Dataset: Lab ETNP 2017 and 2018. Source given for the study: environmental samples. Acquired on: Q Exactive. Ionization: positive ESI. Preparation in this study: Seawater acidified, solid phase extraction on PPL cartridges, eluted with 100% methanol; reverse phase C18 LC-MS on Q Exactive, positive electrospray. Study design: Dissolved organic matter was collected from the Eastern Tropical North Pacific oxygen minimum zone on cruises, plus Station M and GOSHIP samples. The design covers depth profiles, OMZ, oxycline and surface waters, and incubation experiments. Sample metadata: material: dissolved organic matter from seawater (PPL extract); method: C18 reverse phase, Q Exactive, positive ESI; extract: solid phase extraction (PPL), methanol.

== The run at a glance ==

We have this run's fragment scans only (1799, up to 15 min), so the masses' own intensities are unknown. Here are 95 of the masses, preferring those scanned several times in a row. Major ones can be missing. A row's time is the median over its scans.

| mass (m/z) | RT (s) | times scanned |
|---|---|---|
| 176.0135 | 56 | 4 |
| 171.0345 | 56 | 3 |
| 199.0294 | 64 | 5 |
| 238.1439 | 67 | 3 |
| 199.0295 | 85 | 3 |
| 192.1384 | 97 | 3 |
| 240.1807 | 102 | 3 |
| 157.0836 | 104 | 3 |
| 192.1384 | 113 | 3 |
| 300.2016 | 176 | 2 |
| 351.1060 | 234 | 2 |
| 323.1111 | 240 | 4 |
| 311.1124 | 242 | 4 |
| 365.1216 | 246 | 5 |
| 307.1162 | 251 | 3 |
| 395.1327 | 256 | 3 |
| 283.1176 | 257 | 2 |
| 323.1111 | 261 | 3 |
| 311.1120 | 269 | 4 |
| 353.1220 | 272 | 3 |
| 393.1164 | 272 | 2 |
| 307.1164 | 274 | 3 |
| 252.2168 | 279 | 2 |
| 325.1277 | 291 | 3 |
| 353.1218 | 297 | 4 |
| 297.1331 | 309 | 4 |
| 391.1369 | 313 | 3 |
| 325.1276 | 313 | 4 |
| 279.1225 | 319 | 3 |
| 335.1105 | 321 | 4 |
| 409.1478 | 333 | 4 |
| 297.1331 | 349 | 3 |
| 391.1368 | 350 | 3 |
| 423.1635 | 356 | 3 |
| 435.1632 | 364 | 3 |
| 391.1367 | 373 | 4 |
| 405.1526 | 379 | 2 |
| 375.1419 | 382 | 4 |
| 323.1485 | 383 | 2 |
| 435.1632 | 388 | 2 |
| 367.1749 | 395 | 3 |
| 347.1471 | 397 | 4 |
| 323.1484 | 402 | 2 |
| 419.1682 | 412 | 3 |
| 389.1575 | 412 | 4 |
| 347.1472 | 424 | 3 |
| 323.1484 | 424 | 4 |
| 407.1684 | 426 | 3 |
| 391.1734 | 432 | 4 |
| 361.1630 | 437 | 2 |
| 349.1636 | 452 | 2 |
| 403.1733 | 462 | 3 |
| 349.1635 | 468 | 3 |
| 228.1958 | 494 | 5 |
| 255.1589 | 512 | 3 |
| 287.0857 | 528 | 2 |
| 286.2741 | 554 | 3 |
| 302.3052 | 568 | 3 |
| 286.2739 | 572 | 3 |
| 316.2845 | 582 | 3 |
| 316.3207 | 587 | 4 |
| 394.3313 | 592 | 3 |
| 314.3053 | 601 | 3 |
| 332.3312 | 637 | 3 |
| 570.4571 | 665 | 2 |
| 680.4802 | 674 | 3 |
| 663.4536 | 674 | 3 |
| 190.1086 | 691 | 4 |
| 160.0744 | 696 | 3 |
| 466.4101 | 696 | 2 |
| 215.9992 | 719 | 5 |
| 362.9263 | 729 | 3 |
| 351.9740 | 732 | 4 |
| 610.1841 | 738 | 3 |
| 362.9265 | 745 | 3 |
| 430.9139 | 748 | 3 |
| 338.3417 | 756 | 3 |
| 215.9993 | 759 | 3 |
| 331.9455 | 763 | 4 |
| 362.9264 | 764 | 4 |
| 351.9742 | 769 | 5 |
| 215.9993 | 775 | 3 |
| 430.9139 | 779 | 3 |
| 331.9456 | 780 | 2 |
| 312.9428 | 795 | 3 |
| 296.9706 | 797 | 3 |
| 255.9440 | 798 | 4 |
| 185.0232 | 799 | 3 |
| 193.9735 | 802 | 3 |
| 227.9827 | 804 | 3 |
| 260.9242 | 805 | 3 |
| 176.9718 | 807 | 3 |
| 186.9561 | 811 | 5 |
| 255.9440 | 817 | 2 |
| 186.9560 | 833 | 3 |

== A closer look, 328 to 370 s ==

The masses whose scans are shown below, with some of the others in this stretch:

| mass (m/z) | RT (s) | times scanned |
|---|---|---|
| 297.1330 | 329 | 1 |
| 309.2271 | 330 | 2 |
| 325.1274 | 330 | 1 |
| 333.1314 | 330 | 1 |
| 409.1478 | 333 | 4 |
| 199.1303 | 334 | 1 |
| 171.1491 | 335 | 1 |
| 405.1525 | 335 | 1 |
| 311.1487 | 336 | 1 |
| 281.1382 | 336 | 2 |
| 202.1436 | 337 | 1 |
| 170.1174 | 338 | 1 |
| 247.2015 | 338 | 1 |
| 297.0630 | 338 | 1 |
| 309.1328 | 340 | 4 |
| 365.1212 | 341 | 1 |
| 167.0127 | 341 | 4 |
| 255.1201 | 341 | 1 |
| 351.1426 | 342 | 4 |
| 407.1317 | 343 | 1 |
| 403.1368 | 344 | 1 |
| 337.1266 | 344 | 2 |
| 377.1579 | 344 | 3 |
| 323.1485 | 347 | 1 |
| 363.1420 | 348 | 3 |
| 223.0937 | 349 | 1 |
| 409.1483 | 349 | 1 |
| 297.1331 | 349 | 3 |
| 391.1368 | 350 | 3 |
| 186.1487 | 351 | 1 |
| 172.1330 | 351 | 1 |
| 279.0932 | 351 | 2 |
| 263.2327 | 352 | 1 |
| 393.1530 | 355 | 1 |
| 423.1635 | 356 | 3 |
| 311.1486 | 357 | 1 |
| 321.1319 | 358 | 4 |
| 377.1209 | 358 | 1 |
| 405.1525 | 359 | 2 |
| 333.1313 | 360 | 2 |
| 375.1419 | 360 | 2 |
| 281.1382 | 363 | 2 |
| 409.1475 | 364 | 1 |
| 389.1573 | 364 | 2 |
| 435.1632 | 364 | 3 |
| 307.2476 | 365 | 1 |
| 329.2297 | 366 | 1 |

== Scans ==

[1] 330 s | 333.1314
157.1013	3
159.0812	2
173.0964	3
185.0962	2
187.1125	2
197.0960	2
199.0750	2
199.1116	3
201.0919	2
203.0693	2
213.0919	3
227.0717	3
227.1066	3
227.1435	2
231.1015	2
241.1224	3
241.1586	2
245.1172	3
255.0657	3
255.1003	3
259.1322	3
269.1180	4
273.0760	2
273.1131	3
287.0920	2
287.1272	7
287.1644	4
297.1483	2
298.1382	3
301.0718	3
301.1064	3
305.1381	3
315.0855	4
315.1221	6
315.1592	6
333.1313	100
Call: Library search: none. No formula scored well. Mass differences fit H2O to 315.1221, CH4O to 301.1064, CH2O2 to 287.1272, C2H2O3 to 259.1322. By mass alone: 157.1013 C12H13+.

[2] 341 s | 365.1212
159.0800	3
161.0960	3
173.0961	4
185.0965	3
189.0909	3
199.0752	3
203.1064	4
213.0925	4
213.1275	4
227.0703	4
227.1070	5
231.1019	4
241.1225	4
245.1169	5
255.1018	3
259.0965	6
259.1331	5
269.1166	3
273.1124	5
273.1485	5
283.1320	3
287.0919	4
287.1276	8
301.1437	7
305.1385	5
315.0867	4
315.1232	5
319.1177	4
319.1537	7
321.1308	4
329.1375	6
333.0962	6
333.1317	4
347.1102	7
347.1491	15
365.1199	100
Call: Best ion formula, uncertain: C16H22NaO8+. Another ion of the same compound would help confirm this.

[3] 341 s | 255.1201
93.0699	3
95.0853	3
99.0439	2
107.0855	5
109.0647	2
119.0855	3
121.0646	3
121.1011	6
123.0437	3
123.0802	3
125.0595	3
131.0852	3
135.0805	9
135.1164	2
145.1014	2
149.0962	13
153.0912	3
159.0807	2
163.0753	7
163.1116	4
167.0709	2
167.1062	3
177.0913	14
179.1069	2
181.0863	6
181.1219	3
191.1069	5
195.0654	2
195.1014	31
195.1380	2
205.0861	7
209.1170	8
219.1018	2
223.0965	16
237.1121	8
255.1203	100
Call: Best ion formula, uncertain: C11H20NaO5+.
Annotated peaks:
93.0699 C7H9+
95.0853 C7H11+ loss of C4H9NaO5
99.0439 C5H7O2+ loss of C6H13NaO3
107.0855 C8H11+
109.0647 C7H9O+
119.0855 C9H11+
121.0646 C8H9O+
121.1011 C9H13+
123.0437 C7H7O2+
123.0802 C8H11O+
125.0595 C7H9O2+
131.0852 C10H11+
135.0805 C9H11O+
135.1164 C10H15+
149.0962 C10H13O+
153.0912 C9H13O2+
159.0807 C11H11O+
163.0753 C10H11O2+
163.1116 C11H15O+
167.0709 C9H11O3+
167.1062 C10H15O2+
177.0913 C11H13O2+
179.1069 C11H15O2+
181.0863 C10H13O3+
181.1219 C11H17O2+
195.1014 C11H15O3+
255.1203 C11H20NaO5+ precursor

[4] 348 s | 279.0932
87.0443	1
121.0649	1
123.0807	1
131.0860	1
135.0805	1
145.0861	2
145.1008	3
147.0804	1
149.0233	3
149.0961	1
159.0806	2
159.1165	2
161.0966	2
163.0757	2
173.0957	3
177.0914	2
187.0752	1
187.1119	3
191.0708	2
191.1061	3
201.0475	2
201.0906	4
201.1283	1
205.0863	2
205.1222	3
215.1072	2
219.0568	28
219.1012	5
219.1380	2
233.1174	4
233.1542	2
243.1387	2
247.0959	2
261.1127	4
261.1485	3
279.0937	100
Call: Best ion formula, uncertain: C18H16OP+. This scan alone may not settle the call.

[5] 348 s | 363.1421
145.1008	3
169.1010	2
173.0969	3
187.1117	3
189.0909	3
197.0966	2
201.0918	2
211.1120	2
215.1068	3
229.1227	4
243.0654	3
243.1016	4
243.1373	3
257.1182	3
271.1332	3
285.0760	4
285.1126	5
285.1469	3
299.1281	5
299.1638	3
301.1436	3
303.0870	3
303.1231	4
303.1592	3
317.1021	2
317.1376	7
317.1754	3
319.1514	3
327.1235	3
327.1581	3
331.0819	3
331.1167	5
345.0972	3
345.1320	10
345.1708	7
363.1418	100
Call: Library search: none. No formula scored well. Mass differences fit H2O to 345.1320, CH4O to 331.1167, CO2 to 319.1514, CH2O2 to 317.1376. By mass alone: 169.1010 C13H13+, 145.1008 C11H13+.

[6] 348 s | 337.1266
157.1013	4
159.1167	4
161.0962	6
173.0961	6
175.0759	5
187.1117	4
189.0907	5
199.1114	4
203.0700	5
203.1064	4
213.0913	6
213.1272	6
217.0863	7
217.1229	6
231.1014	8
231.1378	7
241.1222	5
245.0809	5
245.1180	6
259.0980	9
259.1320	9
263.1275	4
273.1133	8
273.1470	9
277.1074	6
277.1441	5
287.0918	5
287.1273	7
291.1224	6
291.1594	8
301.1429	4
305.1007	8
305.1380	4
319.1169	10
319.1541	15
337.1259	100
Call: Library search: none. No formula scored well. Mass differences fit H2O to 319.1169, CH4O to 305.1007, CH2O2 to 291.1224, C2H2O3 to 263.1275. By mass alone: 159.1167 C12H15+, 157.1013 C12H13+.

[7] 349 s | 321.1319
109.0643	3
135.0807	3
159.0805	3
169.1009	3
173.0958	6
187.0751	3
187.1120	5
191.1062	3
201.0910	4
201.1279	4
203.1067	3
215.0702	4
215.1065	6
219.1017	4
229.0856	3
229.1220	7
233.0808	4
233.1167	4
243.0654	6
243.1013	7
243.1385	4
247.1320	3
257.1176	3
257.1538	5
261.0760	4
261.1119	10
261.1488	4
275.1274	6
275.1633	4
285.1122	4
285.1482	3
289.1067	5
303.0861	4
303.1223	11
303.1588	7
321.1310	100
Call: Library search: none. No formula scored well. Mass differences fit H2O to 303.1223, CH4O to 289.1067, CH2O2 to 275.1274, C2H4O2 to 261.1119. By mass alone: 173.0958 C12H13O+, 169.1009 C13H13+, 135.0807 C9H11O+, 109.0643 C7H9O+.

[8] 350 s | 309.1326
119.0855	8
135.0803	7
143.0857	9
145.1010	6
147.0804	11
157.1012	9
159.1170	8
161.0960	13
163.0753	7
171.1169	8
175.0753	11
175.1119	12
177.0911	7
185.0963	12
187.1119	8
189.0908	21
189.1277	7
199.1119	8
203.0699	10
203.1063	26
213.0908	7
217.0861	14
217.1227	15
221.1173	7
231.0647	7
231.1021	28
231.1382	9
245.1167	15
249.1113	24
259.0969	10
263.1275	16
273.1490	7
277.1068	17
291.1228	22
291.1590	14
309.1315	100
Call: C16H21O6+; most likely C16H20O6 as [M+H]+. No structure assigned.
Annotated peaks:
119.0855 C9H11+ loss of C7H10O6
135.0803 C9H11O+ loss of C7H10O5
143.0857 C11H11+ loss of C5H10O6
145.1010 C11H13+ loss of C5H8O6
147.0804 C10H11O+ loss of C6H10O5
157.1012 C12H13+ loss of C4H8O6
159.1170 C12H15+ loss of C4H6O6
161.0960 C11H13O+ loss of C5H8O5
163.0753 C10H11O2+ loss of C6H10O4
171.1169 C13H15+ loss of C3H6O6
175.0753 C11H11O2+ loss of C5H10O4
175.1119 C12H15O+ loss of C4H6O5
177.0911 C11H13O2+ loss of C5H8O4
185.0963 C13H13O+ loss of C3H8O5
187.1119 C13H15O+ loss of C3H6O5
189.0908 C12H13O2+ loss of C4H8O4
189.1277 C13H17O+ loss of C3H4O5
199.1119 C14H15O+ loss of C2H6O5
203.0699 C12H11O3+ loss of C4H10O3
203.1063 C13H15O2+ loss of C3H6O4
213.0908 C14H13O2+
217.0861 C13H13O3+ loss of C3H8O3
217.1227 C14H17O2+ loss of C2H4O4
221.1173 C13H17O3+ loss of C3H4O3
231.0647 C13H11O4+
231.1021 C14H15O3+ loss of C2H6O3
231.1382 C15H19O2+ loss of CH2O4
245.1167 C15H17O3+ loss of CH2O2 + H2O
249.1113 C14H17O4+ loss of C2H4O2
259.0969 C15H15O4+
263.1275 C15H19O4+ loss of CH2O2
277.1068 C15H17O5+ loss of CH4O
291.1228 C16H19O5+ loss of H2O
309.1315 C16H21O6+ precursor

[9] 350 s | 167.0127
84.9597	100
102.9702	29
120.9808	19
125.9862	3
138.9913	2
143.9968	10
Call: Likely inorganic or metal-containing ion.

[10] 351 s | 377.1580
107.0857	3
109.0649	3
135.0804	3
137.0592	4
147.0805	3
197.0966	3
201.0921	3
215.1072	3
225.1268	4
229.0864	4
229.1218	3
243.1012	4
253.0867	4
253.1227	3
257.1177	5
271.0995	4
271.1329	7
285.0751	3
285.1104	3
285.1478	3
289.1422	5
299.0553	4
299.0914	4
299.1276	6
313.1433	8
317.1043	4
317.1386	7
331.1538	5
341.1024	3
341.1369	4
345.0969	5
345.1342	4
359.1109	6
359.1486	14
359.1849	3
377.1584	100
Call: C20H25O7+; most likely C20H24O7 as [M+H]+. No structure assigned.
Annotated peaks:
107.0857 C8H11+
109.0649 C7H9O+
135.0804 C9H11O+
137.0592 C8H9O2+
147.0805 C10H11O+
197.0966 C14H13O+ loss of C6H12O6
215.1072 C14H15O2+ loss of C6H10O5
225.1268 C16H17O+ loss of C4H8O6
229.0864 C14H13O3+ loss of C6H12O4
229.1218 C15H17O2+ loss of C5H8O5
243.1012 C15H15O3+ loss of C5H10O4
253.1227 C17H17O2+ loss of C3H8O5
257.1177 C16H17O3+ loss of C4H8O4
271.1329 C17H19O3+ loss of C3H6O4
285.1478 C18H21O3+ loss of C2H4O4
299.0914 C17H15O5+
299.1276 C18H19O4+ loss of C2H6O3
313.1433 C19H21O4+ loss of CH2O2 + H2O
317.1386 C18H21O5+ loss of C2H4O2
331.1538 C19H23O5+ loss of CH2O2
345.1342 C19H21O6+ loss of CH4O
359.1486 C20H23O6+ loss of H2O
377.1584 C20H25O7+ precursor

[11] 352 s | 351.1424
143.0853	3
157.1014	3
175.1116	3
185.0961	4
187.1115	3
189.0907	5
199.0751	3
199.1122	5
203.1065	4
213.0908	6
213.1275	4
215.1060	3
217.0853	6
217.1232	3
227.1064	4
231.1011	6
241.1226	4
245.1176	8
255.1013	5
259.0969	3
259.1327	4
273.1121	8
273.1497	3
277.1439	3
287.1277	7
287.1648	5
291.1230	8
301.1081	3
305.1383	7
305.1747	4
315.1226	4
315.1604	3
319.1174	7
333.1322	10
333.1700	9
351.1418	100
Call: C18H23O7+; most likely C18H22O7 as [M+H]+. No structure assigned.
Annotated peaks:
143.0853 C11H11+
157.1014 C12H13+ loss of C6H10O7
175.1116 C12H15O+ loss of C6H8O6
185.0961 C13H13O+ loss of C5H10O6
187.1115 C13H15O+ loss of C5H8O6
189.0907 C12H13O2+ loss of C6H10O5
199.0751 C13H11O2+ loss of C5H12O5
199.1122 C14H15O+ loss of C4H8O6
203.1065 C13H15O2+ loss of C5H8O5
213.0908 C14H13O2+ loss of C4H10O5
213.1275 C15H17O+ loss of C3H6O6
215.1060 C14H15O2+ loss of C4H8O5
217.0853 C13H13O3+ loss of C5H10O4
217.1232 C14H17O2+ loss of C4H6O5
227.1064 C15H15O2+ loss of C3H8O5
231.1011 C14H15O3+ loss of C4H8O4
241.1226 C16H17O2+ loss of C2H6O5
245.1176 C15H17O3+ loss of C3H6O4
255.1013 C16H15O3+
259.0969 C15H15O4+ loss of C3H8O3
259.1327 C16H19O3+ loss of C2H4O4
273.1121 C16H17O4+ loss of C2H6O3
277.1439 C16H21O4+ loss of C2H2O3
287.1277 C17H19O4+ loss of CH2O2 + H2O
291.1230 C16H19O5+ loss of C2H4O2
301.1081 C17H17O5+
305.1383 C17H21O5+ loss of CH2O2
315.1226 C18H19O5+ loss of 2 H2O
319.1174 C17H19O6+ loss of CH4O
351.1418 C18H23O7+ precursor

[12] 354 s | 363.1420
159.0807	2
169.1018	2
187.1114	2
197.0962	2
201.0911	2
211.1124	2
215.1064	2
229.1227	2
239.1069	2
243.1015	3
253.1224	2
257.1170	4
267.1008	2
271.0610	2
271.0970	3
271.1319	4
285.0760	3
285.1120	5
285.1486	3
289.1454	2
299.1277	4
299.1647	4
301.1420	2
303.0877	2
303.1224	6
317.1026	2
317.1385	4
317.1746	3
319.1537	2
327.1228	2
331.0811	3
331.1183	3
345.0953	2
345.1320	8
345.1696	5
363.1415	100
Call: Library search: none. No formula scored well. Mass differences fit H2O to 345.1320.

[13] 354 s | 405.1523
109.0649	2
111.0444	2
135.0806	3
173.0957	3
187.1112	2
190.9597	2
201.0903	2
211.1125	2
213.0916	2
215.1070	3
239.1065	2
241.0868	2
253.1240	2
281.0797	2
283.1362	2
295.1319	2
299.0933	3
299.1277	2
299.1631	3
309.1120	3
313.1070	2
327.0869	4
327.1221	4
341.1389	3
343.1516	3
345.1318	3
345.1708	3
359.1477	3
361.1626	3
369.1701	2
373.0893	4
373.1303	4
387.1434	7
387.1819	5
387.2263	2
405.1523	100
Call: Best ion formula, uncertain: C19H26NaO8+. Another ion of the same compound would help confirm this.

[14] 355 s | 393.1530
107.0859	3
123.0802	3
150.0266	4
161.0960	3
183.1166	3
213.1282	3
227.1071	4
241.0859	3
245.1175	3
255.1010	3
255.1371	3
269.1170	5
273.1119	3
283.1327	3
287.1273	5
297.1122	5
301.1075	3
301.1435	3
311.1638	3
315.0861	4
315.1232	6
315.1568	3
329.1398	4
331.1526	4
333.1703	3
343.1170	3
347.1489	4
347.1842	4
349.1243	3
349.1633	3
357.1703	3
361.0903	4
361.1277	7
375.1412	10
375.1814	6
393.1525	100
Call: Composition C20H25O8+; not identified further. This scan alone may not settle the call.
Annotated peaks:
107.0859 C8H11+
123.0802 C8H11O+
161.0960 C11H13O+
183.1166 C14H15+
213.1282 C15H17O+ loss of C5H8O7
227.1071 C15H15O2+ loss of C5H10O6
241.0859 C15H13O3+ loss of C5H12O5
245.1175 C15H17O3+ loss of C5H8O5
255.1010 C16H15O3+ loss of C4H10O5
255.1371 C17H19O2+ loss of C3H6O6
269.1170 C17H17O3+ loss of C3H8O5
273.1119 C16H17O4+ loss of C4H8O4
283.1327 C18H19O3+ loss of C2H6O5
287.1273 C17H19O4+ loss of C3H6O4
297.1122 C18H17O4+
301.1075 C17H17O5+ loss of C3H8O3
301.1435 C18H21O4+ loss of C2H4O4
315.0861 C17H15O6+
315.1232 C18H19O5+ loss of C2H6O3
343.1170 C19H19O6+
347.1489 C19H23O6+ loss of CH2O2
361.1277 C19H21O7+ loss of CH4O
393.1525 C20H25O8+ precursor

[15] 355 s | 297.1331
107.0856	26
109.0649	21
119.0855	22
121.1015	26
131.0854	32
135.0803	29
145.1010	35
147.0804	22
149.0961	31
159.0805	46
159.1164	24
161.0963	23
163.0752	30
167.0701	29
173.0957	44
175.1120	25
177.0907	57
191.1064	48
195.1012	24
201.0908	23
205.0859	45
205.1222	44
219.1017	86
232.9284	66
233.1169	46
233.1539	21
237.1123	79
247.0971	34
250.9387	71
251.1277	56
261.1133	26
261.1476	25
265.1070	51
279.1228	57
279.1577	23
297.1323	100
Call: C15H21O6+; most likely C15H20O6 as [M+H]+. No structure assigned.
Annotated peaks:
107.0856 C8H11+ loss of C7H10O6
109.0649 C7H9O+ loss of C8H12O5
119.0855 C9H11+ loss of C6H10O6
121.1015 C9H13+ loss of C6H8O6
131.0854 C10H11+ loss of C5H10O6
135.0803 C9H11O+ loss of C6H10O5
145.1010 C11H13+ loss of C4H8O6
147.0804 C10H11O+ loss of C5H10O5
149.0961 C10H13O+ loss of C5H8O5
159.0805 C11H11O+ loss of C4H10O5
159.1164 C12H15+ loss of C3H6O6
161.0963 C11H13O+ loss of C4H8O5
163.0752 C10H11O2+ loss of C5H10O4
167.0701 C9H11O3+ loss of C6H10O3
173.0957 C12H13O+ loss of C3H8O5
175.1120 C12H15O+ loss of C3H6O5
177.0907 C11H13O2+ loss of C4H8O4
191.1064 C12H15O2+ loss of C3H6O4
195.1012 C11H15O3+ loss of C4H6O3
201.0908 C13H13O2+
205.0859 C12H13O3+ loss of C3H8O3
205.1222 C13H17O2+ loss of C2H4O4
219.1017 C13H15O3+ loss of C2H6O3
233.1169 C14H17O3+ loss of CH2O2 + H2O
237.1123 C13H17O4+ loss of C2H4O2
247.0971 C14H15O4+
251.1277 C14H19O4+ loss of CH2O2
265.1070 C14H17O5+ loss of CH4O
279.1228 C15H19O5+ loss of H2O
297.1323 C15H21O6+ precursor

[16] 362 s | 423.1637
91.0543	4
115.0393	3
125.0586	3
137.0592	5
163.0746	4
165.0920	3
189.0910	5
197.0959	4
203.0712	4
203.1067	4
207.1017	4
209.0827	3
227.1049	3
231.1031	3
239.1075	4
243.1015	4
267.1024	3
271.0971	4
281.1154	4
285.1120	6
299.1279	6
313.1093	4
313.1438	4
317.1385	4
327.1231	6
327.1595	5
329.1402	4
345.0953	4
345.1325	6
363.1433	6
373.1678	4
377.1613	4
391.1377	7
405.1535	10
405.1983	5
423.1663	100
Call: C21H27O9+; most likely C21H26O9 as [M+H]+. No structure assigned. This scan alone may not settle the call.
Annotated peaks:
91.0543 C7H7+
115.0393 C5H7O3+
137.0592 C8H9O2+
163.0746 C10H11O2+
165.0920 C10H13O2+
189.0910 C12H13O2+
197.0959 C14H13O+
203.0712 C12H11O3+
203.1067 C13H15O2+
207.1017 C12H15O3+
239.1075 C16H15O2+ loss of C5H12O7
243.1015 C15H15O3+ loss of C6H12O6
271.0971 C16H15O4+ loss of C5H12O5
285.1120 C17H17O4+ loss of C4H10O5
299.1279 C18H19O4+ loss of C3H8O5
313.1438 C19H21O4+ loss of C2H6O5
317.1385 C18H21O5+ loss of C3H6O4
327.1231 C19H19O5+
327.1595 C20H23O4+ loss of CH4O5
345.1325 C19H21O6+ loss of C2H6O3
363.1433 C19H23O7+ loss of C2H4O2
391.1377 C20H23O8+ loss of CH4O
405.1535 C21H25O8+ loss of H2O
423.1663 C21H27O9+ precursor

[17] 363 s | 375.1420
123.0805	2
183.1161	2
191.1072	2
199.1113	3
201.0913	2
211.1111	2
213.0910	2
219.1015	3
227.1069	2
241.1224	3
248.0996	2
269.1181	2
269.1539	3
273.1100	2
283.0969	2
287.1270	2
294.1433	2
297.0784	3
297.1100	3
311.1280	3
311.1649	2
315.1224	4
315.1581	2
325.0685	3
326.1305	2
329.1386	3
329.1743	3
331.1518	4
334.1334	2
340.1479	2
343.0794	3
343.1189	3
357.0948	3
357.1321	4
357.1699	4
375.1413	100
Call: C18H24NaO7+; most likely C18H24O7 as [M+Na]+. No structure assigned. Another ion of the same compound would help confirm this.
Annotated peaks:
123.0805 C8H11O+
183.1161 C14H15+ loss of C4H9NaO7
191.1072 C12H15O2+ loss of C6H9NaO5
199.1113 C14H15O+ loss of C4H9NaO6
201.0913 C13H13O2+ loss of C5H11NaO5
211.1111 C15H15O+
213.0910 C14H13O2+
219.1015 C13H15O3+ loss of C5H9NaO4
227.1069 C15H15O2+
241.1224 C16H17O2+
269.1181 C17H17O3+
273.1100 C14H18NaO4+ loss of C4H6O3
283.0969 C17H15O4+
287.1270 C17H19O4+
297.1100 C16H18NaO4+ loss of C2H6O3
315.1224 C18H19O5+
331.1518 C17H24NaO5+ loss of CO2
375.1413 C18H24NaO7+ precursor

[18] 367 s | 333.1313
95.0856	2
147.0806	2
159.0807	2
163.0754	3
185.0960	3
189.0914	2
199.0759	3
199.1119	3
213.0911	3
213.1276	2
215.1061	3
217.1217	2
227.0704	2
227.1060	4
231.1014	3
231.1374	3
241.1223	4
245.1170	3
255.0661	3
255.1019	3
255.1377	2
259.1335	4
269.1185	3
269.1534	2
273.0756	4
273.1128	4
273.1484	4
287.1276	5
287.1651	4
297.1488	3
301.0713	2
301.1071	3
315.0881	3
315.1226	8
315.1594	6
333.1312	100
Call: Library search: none. No formula scored well. By mass alone: 95.0856 C7H11+.

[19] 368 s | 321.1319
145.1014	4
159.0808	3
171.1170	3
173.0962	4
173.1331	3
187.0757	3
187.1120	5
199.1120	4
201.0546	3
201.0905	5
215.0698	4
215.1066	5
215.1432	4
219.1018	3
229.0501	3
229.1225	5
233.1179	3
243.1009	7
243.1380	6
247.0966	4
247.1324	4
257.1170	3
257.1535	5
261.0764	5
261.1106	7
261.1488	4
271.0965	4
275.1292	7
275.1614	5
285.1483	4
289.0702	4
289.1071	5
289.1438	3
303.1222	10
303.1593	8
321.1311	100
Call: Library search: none. No formula scored well. Mass differences fit H2O to 303.1222, C2H4O2 to 261.1106, CH2O2 + H2O to 257.1170, C2H2O3 to 247.1324. By mass alone: 171.1170 C13H15+, 145.1014 C11H13+.

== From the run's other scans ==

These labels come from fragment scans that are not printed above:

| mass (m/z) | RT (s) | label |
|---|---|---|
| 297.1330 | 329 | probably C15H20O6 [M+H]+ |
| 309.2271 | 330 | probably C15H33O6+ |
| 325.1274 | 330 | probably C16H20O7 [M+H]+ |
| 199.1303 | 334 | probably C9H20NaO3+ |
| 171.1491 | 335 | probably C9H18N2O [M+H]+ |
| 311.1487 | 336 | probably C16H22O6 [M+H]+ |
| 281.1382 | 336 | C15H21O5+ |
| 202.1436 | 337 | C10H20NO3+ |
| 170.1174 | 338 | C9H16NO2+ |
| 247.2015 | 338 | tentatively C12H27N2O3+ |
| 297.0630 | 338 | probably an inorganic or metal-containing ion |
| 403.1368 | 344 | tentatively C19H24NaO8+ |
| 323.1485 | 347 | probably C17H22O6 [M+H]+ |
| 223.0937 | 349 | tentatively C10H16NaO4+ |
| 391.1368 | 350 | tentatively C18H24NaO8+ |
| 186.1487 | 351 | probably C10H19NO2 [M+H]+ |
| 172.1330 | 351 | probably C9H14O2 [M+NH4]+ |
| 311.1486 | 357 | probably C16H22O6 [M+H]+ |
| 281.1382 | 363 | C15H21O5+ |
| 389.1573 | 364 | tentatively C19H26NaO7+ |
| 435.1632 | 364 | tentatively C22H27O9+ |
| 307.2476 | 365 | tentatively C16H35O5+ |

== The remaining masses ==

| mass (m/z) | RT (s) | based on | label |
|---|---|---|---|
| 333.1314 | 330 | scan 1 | unknown |
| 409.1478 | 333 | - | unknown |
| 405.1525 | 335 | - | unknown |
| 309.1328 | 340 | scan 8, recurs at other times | probably C16H20O6 [M+H]+ (perhaps background, or a peak's tail) |
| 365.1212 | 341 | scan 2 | tentatively C16H22NaO8+ |
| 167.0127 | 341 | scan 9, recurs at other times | probably an inorganic or metal-containing ion (perhaps background, or a peak's tail) |
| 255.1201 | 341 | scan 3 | tentatively C11H20NaO5+ |
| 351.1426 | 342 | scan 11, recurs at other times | probably C18H22O7 [M+H]+ (perhaps background, or a peak's tail) |
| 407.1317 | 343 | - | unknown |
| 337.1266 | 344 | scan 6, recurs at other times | unknown (perhaps background, or a peak's tail) |
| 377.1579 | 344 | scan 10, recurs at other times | probably C20H24O7 [M+H]+ (perhaps background, or a peak's tail) |
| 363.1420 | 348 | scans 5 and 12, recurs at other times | unknown (perhaps background, or a peak's tail) |
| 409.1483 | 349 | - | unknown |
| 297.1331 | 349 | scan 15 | probably C15H20O6 [M+H]+ |
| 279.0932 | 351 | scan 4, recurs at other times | tentatively C18H16OP+ (perhaps background, or a peak's tail) |
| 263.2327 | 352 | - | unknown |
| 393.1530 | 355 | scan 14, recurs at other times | probably C20H25O8+ (perhaps background, or a peak's tail) |
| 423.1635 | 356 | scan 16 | probably C21H26O9 [M+H]+ |
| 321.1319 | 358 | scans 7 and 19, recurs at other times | unknown (perhaps background, or a peak's tail) |
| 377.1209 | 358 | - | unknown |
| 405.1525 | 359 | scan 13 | tentatively C19H26NaO8+ |
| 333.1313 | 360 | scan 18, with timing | probably [M+Na]+ of the molecule that gives 311.1486 (C16H22O6) |
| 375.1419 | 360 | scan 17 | probably C18H24O7 [M+Na]+ |
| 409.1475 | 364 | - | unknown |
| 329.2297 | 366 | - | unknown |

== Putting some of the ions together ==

- At 357 s, 2 masses probably come from one molecule, C16H22O6: 311.1486 [M+H]+ and 333.1313 [M+Na]+.